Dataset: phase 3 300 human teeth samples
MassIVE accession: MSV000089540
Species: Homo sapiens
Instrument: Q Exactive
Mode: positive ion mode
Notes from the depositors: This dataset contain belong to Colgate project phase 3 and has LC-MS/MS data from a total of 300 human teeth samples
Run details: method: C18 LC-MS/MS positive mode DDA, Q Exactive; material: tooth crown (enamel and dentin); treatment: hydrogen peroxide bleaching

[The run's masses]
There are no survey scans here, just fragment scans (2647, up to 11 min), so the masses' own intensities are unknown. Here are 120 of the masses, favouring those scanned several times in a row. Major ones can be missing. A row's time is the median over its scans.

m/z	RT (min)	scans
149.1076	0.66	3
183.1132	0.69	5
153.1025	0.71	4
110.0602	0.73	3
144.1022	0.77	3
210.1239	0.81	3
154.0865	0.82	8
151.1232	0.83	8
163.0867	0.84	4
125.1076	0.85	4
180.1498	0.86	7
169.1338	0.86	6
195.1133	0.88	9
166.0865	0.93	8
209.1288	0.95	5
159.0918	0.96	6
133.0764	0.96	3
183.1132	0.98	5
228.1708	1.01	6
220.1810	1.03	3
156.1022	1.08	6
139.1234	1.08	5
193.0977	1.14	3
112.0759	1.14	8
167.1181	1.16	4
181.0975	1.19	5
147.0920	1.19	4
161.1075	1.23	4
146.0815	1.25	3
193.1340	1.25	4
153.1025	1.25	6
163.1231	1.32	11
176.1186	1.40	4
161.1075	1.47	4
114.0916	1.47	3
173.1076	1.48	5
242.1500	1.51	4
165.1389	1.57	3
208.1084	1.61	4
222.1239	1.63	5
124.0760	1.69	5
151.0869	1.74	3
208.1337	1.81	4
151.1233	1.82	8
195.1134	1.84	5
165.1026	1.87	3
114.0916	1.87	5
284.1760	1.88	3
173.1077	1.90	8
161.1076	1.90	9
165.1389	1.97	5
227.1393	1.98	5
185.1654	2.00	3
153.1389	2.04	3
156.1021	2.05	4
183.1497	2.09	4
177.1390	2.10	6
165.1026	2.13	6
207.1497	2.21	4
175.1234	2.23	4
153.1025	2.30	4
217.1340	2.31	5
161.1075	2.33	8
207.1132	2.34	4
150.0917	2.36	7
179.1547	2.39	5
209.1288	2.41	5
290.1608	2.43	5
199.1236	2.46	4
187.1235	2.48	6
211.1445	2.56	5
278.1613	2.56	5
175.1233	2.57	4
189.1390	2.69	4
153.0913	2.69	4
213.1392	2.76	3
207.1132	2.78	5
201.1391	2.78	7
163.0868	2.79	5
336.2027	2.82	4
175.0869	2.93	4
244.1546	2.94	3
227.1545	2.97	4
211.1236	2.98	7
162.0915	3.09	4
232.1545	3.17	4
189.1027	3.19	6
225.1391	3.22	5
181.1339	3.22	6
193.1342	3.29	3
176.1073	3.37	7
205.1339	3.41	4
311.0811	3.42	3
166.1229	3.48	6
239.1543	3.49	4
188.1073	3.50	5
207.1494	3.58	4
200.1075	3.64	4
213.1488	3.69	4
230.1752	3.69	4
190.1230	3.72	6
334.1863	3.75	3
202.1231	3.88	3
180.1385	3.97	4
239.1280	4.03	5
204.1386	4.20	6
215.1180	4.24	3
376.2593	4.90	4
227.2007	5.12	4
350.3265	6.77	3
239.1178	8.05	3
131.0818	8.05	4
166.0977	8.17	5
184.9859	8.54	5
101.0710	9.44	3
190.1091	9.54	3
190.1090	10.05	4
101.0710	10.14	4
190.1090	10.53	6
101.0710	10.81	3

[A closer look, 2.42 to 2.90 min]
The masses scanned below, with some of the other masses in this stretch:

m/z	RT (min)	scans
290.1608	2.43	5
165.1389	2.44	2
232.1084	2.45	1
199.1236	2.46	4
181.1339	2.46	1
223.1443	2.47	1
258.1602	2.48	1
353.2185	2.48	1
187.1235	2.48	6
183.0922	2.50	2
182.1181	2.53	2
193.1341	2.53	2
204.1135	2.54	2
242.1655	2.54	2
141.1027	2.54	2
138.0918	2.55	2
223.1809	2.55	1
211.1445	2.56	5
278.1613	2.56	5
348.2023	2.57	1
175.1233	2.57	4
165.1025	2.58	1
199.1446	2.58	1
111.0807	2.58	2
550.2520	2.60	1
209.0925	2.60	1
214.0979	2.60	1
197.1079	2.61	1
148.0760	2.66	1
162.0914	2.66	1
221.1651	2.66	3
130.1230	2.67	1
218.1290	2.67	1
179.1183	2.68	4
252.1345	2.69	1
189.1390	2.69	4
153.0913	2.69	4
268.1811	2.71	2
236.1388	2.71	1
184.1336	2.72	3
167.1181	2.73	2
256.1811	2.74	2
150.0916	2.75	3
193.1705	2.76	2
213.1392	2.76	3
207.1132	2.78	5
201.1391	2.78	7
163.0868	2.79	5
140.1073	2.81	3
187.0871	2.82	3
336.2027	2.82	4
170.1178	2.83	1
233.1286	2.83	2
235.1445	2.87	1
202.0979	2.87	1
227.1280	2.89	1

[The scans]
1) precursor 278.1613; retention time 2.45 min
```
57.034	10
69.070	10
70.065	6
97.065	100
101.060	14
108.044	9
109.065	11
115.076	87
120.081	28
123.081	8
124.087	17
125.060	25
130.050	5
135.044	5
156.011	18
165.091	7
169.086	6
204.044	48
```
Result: Best ion formula, uncertain: C12H24NO6+.
Annotated peaks: m/z 57.034 C3H5O+; m/z 69.070 C5H9+; m/z 97.065 C6H9O+; m/z 101.060 C5H9O2+; m/z 109.065 C7H9O+; m/z 115.076 C6H11O2+; m/z 123.081 C8H11O+; m/z 125.060 C7H9O2+; m/z 135.044 C8H7O2+; m/z 165.091 C10H13O2+; m/z 169.086 C9H13O3+

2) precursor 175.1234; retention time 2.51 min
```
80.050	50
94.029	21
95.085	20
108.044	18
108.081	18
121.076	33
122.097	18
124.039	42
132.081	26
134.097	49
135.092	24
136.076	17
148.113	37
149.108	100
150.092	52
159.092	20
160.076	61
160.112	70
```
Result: The ion is C11H15N2+.
Annotated peaks: m/z 80.050 C5H6N+ (C6H9N lost); m/z 95.085 C7H11+ (C4H4N2 lost); m/z 108.081 C7H10N+ (C4H5N lost); m/z 121.076 C7H9N2+ (C4H6 lost); m/z 122.097 C8H12N+ (C3H3N lost); m/z 132.081 C9H10N+ (C2H5N lost); m/z 134.097 C9H12N+ (C2H3N lost); m/z 135.092 C8H11N2+ (C3H4 lost); m/z 148.113 C10H14N+ (HCN lost); m/z 149.108 C9H13N2+ (C2H2 lost); m/z 159.092 C10H11N2+ (CH4 lost)

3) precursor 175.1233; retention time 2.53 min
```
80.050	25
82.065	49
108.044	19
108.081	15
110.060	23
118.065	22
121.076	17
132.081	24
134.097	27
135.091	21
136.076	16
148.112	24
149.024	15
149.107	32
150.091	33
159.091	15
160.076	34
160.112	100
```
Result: The ion is C11H15N2+.
Annotated peaks: m/z 80.050 C5H6N+ (C6H9N lost); m/z 82.065 C5H8N+ (C6H7N lost); m/z 108.081 C7H10N+ (C4H5N lost); m/z 118.065 C8H8N+ (C3H7N lost); m/z 121.076 C7H9N2+ (C4H6 lost); m/z 132.081 C9H10N+ (C2H5N lost); m/z 134.097 C9H12N+ (C2H3N lost); m/z 135.091 C8H11N2+ (C3H4 lost); m/z 148.112 C10H14N+ (HCN lost); m/z 149.107 C9H13N2+ (C2H2 lost); m/z 159.091 C10H11N2+ (CH4 lost)

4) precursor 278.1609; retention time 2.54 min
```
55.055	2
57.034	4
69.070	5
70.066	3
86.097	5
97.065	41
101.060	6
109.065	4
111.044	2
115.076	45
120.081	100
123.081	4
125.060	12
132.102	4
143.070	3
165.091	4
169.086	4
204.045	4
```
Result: Best ion formula, uncertain: C12H24NO6+. A better scan would help confirm this.
Annotated peaks: m/z 69.070 C5H9+; m/z 97.065 C6H9O+; m/z 101.060 C5H9O2+; m/z 109.065 C7H9O+; m/z 115.076 C6H11O2+; m/z 123.081 C8H11O+; m/z 125.060 C7H9O2+; m/z 165.091 C10H13O2+

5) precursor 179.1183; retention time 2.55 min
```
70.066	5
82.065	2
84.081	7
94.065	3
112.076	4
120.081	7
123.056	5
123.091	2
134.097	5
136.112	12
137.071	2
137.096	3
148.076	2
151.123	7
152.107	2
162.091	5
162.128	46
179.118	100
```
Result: The ion is C10H15N2O+. Possibly formed in the source.

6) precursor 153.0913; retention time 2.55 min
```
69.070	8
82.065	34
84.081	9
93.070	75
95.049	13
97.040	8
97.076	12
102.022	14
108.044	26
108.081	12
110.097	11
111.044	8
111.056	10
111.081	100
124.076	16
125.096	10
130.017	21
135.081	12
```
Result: The ion is C9H13O2+.
Annotated peaks: m/z 69.070 C5H9+ (C4H4O2 lost); m/z 93.070 C7H9+ (C2H4O2 lost); m/z 95.049 C6H7O+ (C3H6O lost); m/z 111.044 C6H7O2+ (C3H6 lost); m/z 111.081 C7H11O+ (C2H2O lost); m/z 125.096 C8H13O+ (CO lost); m/z 135.081 C9H11O+ (H2O lost)

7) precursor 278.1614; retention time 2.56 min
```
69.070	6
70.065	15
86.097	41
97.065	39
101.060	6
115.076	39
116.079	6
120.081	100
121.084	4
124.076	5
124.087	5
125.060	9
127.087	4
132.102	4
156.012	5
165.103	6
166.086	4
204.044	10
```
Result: Best ion formula, uncertain: C12H24NO6+. A better scan would help confirm this.
Annotated peaks: m/z 69.070 C5H9+; m/z 97.065 C6H9O+; m/z 101.060 C5H9O2+; m/z 115.076 C6H11O2+; m/z 125.060 C7H9O2+; m/z 166.086 C9H12NO2+

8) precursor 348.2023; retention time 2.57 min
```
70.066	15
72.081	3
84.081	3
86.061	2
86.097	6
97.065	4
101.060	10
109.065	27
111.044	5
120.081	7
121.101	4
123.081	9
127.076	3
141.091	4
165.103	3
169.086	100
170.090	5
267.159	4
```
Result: Likely formula C16H26O7 ([M+NH4]+, ion C16H30NO7+).
Annotated peaks: m/z 101.060 C5H9O2+; m/z 109.065 C7H9O+; m/z 111.044 C6H7O2+; m/z 121.101 C9H13+; m/z 123.081 C8H11O+; m/z 141.091 C8H13O2+; m/z 169.086 C9H13O3+; m/z 267.159 C15H23O4+

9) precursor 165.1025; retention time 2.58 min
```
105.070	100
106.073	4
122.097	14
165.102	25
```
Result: The ion is C9H13N2O+.
Annotated peaks: m/z 105.070 C8H9+ (CH4N2O lost); m/z 122.097 C8H12N+ (HNCO lost); m/z 165.102 C9H13N2O+ (precursor)

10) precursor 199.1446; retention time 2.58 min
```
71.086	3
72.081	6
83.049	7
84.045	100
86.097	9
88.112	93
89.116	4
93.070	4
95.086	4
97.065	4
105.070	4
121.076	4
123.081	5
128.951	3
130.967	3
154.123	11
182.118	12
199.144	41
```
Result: The ion is C10H19N2O2+. Likely class: Carboxylic acids and derivatives.
Annotated peaks: m/z 72.081 C4H10N+; m/z 83.049 C5H7O+; m/z 84.045 C4H6NO+; m/z 86.097 C5H12N+; m/z 88.112 C5H14N+; m/z 121.076 C7H9N2+; m/z 123.081 C8H11O+ (C2H8N2O lost); m/z 154.123 C9H16NO+ (CH3NO lost); m/z 182.118 C10H16NO2+ (NH3 lost); m/z 199.144 C10H19N2O2+ (precursor)

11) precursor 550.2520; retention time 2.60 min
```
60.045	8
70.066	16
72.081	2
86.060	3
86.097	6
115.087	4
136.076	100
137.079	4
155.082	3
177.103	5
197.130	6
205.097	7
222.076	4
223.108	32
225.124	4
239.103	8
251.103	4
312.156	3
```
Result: Best ion formula, uncertain: C25H36N5O9+.
Annotated peaks: m/z 60.045 C2H6NO+; m/z 70.066 C4H8N+; m/z 86.097 C5H12N+; m/z 136.076 C8H10NO+; m/z 177.103 C10H13N2O+; m/z 197.130 C10H17N2O2+; m/z 205.097 C11H13N2O2+; m/z 223.108 C11H15N2O3+; m/z 225.124 C11H17N2O3+; m/z 239.103 C11H15N2O4+

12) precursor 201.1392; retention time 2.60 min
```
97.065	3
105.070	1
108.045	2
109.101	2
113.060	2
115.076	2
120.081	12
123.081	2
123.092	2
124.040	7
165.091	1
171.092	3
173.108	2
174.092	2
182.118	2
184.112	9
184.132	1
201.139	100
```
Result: Best ion formula, uncertain: C13H17N2+. A better scan would help confirm this.
Annotated peaks: m/z 105.070 C8H9+ (C5H8N2 lost); m/z 109.101 C8H13+ (C5H4N2 lost); m/z 120.081 C8H10N+ (C5H7N lost); m/z 123.092 C7H11N2+ (C6H6 lost); m/z 171.092 C11H11N2+ (C2H6 lost); m/z 173.108 C11H13N2+ (C2H4 lost); m/z 184.112 C13H14N+ (NH3 lost); m/z 201.139 C13H17N2+ (precursor)

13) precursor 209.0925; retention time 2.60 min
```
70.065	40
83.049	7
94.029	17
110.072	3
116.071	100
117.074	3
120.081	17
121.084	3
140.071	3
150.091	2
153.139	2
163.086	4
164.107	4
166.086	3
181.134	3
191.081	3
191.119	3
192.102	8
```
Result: [M+H]+ of C10H12N2O3; a weak lead is 1-(1H-pyrrole-2-carbonyl)pyrrolidine-2-carboxylic acid, O=C(O)C1CCCN1C(=O)c1ccc[nH]1 or something close to it. Likely class: Carboxylic acids and derivatives.
Candidates for C10H12N2O3 [M+H]+, with the chance of each: 35% 1-(1H-pyrrole-2-carbonyl)pyrrolidine-2-carboxylic acid, O=C(O)C1CCCN1C(=O)c1ccc[nH]1; 65% not listed
Annotated peaks: m/z 70.065 C4H8N+; m/z 83.049 C5H7O+; m/z 94.029 C5H4NO+; m/z 116.071 C5H10NO2+ (C5H3NO lost); m/z 120.081 C8H10N+ (C2H3NO3 lost)

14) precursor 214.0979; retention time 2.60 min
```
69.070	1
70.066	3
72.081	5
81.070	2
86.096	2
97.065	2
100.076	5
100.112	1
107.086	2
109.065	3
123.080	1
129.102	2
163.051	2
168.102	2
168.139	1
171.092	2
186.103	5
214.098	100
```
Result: Best ion formula, uncertain: C12H12N3O+. This ion alone may not settle the call.

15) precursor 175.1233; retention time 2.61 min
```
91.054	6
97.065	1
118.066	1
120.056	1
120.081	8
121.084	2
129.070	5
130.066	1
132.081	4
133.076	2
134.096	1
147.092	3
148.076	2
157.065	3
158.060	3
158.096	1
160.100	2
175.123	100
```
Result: The ion is C11H15N2+.
Annotated peaks: m/z 91.054 C7H7+ (C4H8N2 lost); m/z 118.066 C8H8N+ (C3H7N lost); m/z 120.081 C8H10N+ (C3H5N lost); m/z 129.070 C10H9+ (CH6N2 lost); m/z 130.066 C9H8N+ (C2H7N lost); m/z 132.081 C9H10N+ (C2H5N lost); m/z 133.076 C8H9N2+ (C3H6 lost); m/z 134.096 C9H12N+ (C2H3N lost); m/z 147.092 C9H11N2+ (C2H4 lost); m/z 158.096 C11H12N+ (NH3 lost); m/z 160.100 C10H12N2+•; m/z 175.123 C11H15N2+ (precursor)

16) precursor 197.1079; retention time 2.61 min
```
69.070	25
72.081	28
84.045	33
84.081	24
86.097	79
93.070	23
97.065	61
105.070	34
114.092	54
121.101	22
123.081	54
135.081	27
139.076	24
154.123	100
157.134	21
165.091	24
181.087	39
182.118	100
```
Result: Best ion formula, uncertain: C13H13N2+. This ion alone may not settle the call. Some main peaks are unassigned, so the spectrum may be mixed.

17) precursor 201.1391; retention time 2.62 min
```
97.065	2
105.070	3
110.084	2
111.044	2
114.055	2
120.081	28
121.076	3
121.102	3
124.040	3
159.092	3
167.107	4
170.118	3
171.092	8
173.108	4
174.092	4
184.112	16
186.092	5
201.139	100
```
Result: Best ion formula, uncertain: C13H17N2+. A better scan would help confirm this.
Annotated peaks: m/z 105.070 C8H9+ (C5H8N2 lost); m/z 120.081 C8H10N+ (C5H7N lost); m/z 121.076 C7H9N2+ (C6H8 lost); m/z 121.102 C9H13+ (C4H4N2 lost); m/z 159.092 C10H11N2+ (C3H6 lost); m/z 171.092 C11H11N2+ (C2H6 lost); m/z 173.108 C11H13N2+ (C2H4 lost); m/z 184.112 C13H14N+ (NH3 lost); m/z 201.139 C13H17N2+ (precursor)

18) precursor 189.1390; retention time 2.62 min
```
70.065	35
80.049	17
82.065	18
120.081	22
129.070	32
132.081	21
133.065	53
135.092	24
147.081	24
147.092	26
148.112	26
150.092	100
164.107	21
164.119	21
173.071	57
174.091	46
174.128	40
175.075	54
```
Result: Best ion formula, uncertain: C12H17N2+. A better scan would help confirm this. Some main peaks are unassigned, so the spectrum may be mixed.

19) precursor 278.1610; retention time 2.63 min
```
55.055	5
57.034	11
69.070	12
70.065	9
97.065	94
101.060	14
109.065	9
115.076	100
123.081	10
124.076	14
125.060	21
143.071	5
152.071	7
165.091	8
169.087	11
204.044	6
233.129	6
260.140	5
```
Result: Likely formula C12H20O6 ([M+NH4]+, ion C12H24NO6+).
Annotated peaks: m/z 55.055 C4H7+; m/z 57.034 C3H5O+; m/z 69.070 C5H9+; m/z 97.065 C6H9O+; m/z 101.060 C5H9O2+; m/z 109.065 C7H9O+; m/z 115.076 C6H11O2+; m/z 123.081 C8H11O+; m/z 125.060 C7H9O2+; m/z 143.071 C7H11O3+; m/z 152.071 C8H10NO2+; m/z 165.091 C10H13O2+; m/z 169.087 C9H13O3+

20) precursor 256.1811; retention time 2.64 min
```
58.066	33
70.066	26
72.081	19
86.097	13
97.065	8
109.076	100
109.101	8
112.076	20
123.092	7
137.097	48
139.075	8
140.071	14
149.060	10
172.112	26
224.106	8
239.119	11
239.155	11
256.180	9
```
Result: Neutral losses: NH3 to 239.155. Small ions: 172.112 C12H14N+, 123.092 C7H11N2+, 109.101 C8H13+, 109.076 C6H9N2+, 86.097 C5H12N+, 72.081 C4H10N+, 70.066 C4H8N+, 58.066 C3H8N+. Often a marker: 70.066 (proline immonium); isomers are possible. Formula: undetermined. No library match.

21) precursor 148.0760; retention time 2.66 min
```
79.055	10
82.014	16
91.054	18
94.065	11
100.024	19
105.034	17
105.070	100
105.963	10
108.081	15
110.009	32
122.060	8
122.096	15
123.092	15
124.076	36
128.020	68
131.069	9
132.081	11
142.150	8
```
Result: Best ion formula, uncertain: C9H10NO+.

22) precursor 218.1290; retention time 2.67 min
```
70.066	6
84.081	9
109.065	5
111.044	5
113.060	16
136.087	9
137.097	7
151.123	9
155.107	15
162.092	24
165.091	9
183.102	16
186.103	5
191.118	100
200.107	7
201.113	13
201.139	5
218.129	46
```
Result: Best ion formula, uncertain: C12H16N3O+. This ion alone may not settle the call.
Annotated peaks: m/z 70.066 C4H8N+; m/z 84.081 C5H10N+; m/z 109.065 C7H9O+; m/z 136.087 C7H10N3+ (C5H6O lost); m/z 137.097 C9H13O+ (C3H3N3 lost); m/z 151.123 C9H15N2+ (C3HNO lost); m/z 162.092 C10H12NO+ (C2H4N2 lost); m/z 186.103 C11H12N3+ (CH4O lost); m/z 191.118 C11H15N2O+ (HCN lost); m/z 218.129 C12H16N3O+ (precursor)

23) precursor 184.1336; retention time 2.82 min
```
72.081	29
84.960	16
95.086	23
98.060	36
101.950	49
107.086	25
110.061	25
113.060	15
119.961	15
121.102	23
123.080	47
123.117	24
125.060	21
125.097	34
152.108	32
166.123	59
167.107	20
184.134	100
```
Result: Likely formula C10H17NO2 ([M+H]+, ion C10H18NO2+).
Annotated peaks: m/z 72.081 C4H10N+; m/z 95.086 C7H11+ (C3H7NO2 lost); m/z 98.060 C5H8NO+ (C5H10O lost); m/z 107.086 C8H11+ (C2H7NO2 lost); m/z 110.061 C6H8NO+ (C4H10O lost); m/z 113.060 C6H9O2+ (C4H9N lost); m/z 121.102 C9H13+ (CH5NO2 lost); m/z 123.080 C8H11O+ (C2H7NO lost); m/z 123.117 C9H15+ (CH3NO2 lost); m/z 125.060 C7H9O2+ (C3H9N lost); m/z 125.097 C8H13O+ (C2H5NO lost); m/z 152.108 C9H14NO+ (CH4O lost); m/z 166.123 C10H16NO+ (H2O lost); m/z 167.107 C10H15O2+ (NH3 lost); m/z 184.134 C10H18NO2+ (precursor)

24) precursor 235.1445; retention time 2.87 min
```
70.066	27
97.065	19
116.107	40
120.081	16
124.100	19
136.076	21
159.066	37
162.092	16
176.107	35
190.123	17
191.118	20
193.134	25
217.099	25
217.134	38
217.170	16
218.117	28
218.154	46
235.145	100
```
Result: The ion is C13H19N2O2+.
Annotated peaks: m/z 70.066 C4H8N+; m/z 97.065 C6H9O+; m/z 116.107 C6H14NO+; m/z 120.081 C8H10N+; m/z 136.076 C8H10NO+ (C5H9NO lost); m/z 162.092 C10H12NO+ (C3H7NO lost); m/z 176.107 C11H14NO+ (C2H5NO lost); m/z 190.123 C12H16NO+ (CH3NO lost); m/z 191.118 C11H15N2O+ (C2H4O lost); m/z 193.134 C11H17N2O+ (C2H2O lost); m/z 217.134 C13H17N2O+ (H2O lost); m/z 235.145 C13H19N2O2+ (precursor)

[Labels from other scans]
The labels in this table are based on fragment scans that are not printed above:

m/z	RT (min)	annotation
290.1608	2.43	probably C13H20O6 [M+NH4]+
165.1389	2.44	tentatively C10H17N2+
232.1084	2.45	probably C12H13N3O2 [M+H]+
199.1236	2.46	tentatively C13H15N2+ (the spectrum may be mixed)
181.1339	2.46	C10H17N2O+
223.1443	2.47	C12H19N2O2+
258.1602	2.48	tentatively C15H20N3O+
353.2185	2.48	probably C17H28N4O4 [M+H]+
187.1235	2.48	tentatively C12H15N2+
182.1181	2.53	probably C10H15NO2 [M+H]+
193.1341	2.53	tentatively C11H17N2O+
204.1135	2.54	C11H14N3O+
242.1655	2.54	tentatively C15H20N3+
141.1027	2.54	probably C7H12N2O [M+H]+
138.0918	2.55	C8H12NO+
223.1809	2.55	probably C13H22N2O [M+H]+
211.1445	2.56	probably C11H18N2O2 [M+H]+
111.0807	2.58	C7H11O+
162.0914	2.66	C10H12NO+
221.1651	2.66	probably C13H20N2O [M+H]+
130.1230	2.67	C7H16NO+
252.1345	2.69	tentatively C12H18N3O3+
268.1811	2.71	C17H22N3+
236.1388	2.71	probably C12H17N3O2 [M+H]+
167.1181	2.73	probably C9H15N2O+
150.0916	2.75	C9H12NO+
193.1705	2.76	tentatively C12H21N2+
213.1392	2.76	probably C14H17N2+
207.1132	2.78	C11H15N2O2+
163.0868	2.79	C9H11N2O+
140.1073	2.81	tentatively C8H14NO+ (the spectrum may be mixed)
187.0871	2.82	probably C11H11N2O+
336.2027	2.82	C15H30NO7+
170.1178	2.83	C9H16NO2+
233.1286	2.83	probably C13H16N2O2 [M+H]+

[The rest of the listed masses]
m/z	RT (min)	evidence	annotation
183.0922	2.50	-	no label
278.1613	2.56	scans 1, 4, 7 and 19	probably C12H20O6 [M+NH4]+
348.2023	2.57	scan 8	probably C16H26O7 [M+NH4]+
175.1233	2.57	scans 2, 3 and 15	C11H15N2+
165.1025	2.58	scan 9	C9H13N2O+
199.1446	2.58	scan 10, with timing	probably [M+NH4]+ of the molecule that gives 182.1181 (C10H15NO2)
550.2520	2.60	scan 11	tentatively C25H36N5O9+
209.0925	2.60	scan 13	tentatively 1-(1H-pyrrole-2-carbonyl)pyrrolidine-2-carboxylic acid or an isomer, C10H12N2O3 [M+H]+
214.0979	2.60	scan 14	tentatively C12H12N3O+
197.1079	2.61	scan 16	tentatively C13H13N2+ (the spectrum may be mixed)
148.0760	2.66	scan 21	tentatively C9H10NO+
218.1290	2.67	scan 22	tentatively C12H16N3O+
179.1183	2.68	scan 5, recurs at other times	probably C10H15N2O+ (perhaps background, or a peak's tail)
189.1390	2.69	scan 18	tentatively C12H17N2+ (the spectrum may be mixed)
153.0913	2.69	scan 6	C9H13O2+
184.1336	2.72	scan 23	probably C10H17NO2 [M+H]+
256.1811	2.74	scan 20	no label
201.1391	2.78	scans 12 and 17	tentatively C13H17N2+
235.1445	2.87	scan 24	C13H19N2O2+
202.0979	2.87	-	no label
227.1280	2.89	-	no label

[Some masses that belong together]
- At 2.53 min, 2 masses probably come from one molecule, C10H15NO2: 182.1181 [M+H]+ and 199.1446 [M+NH4]+.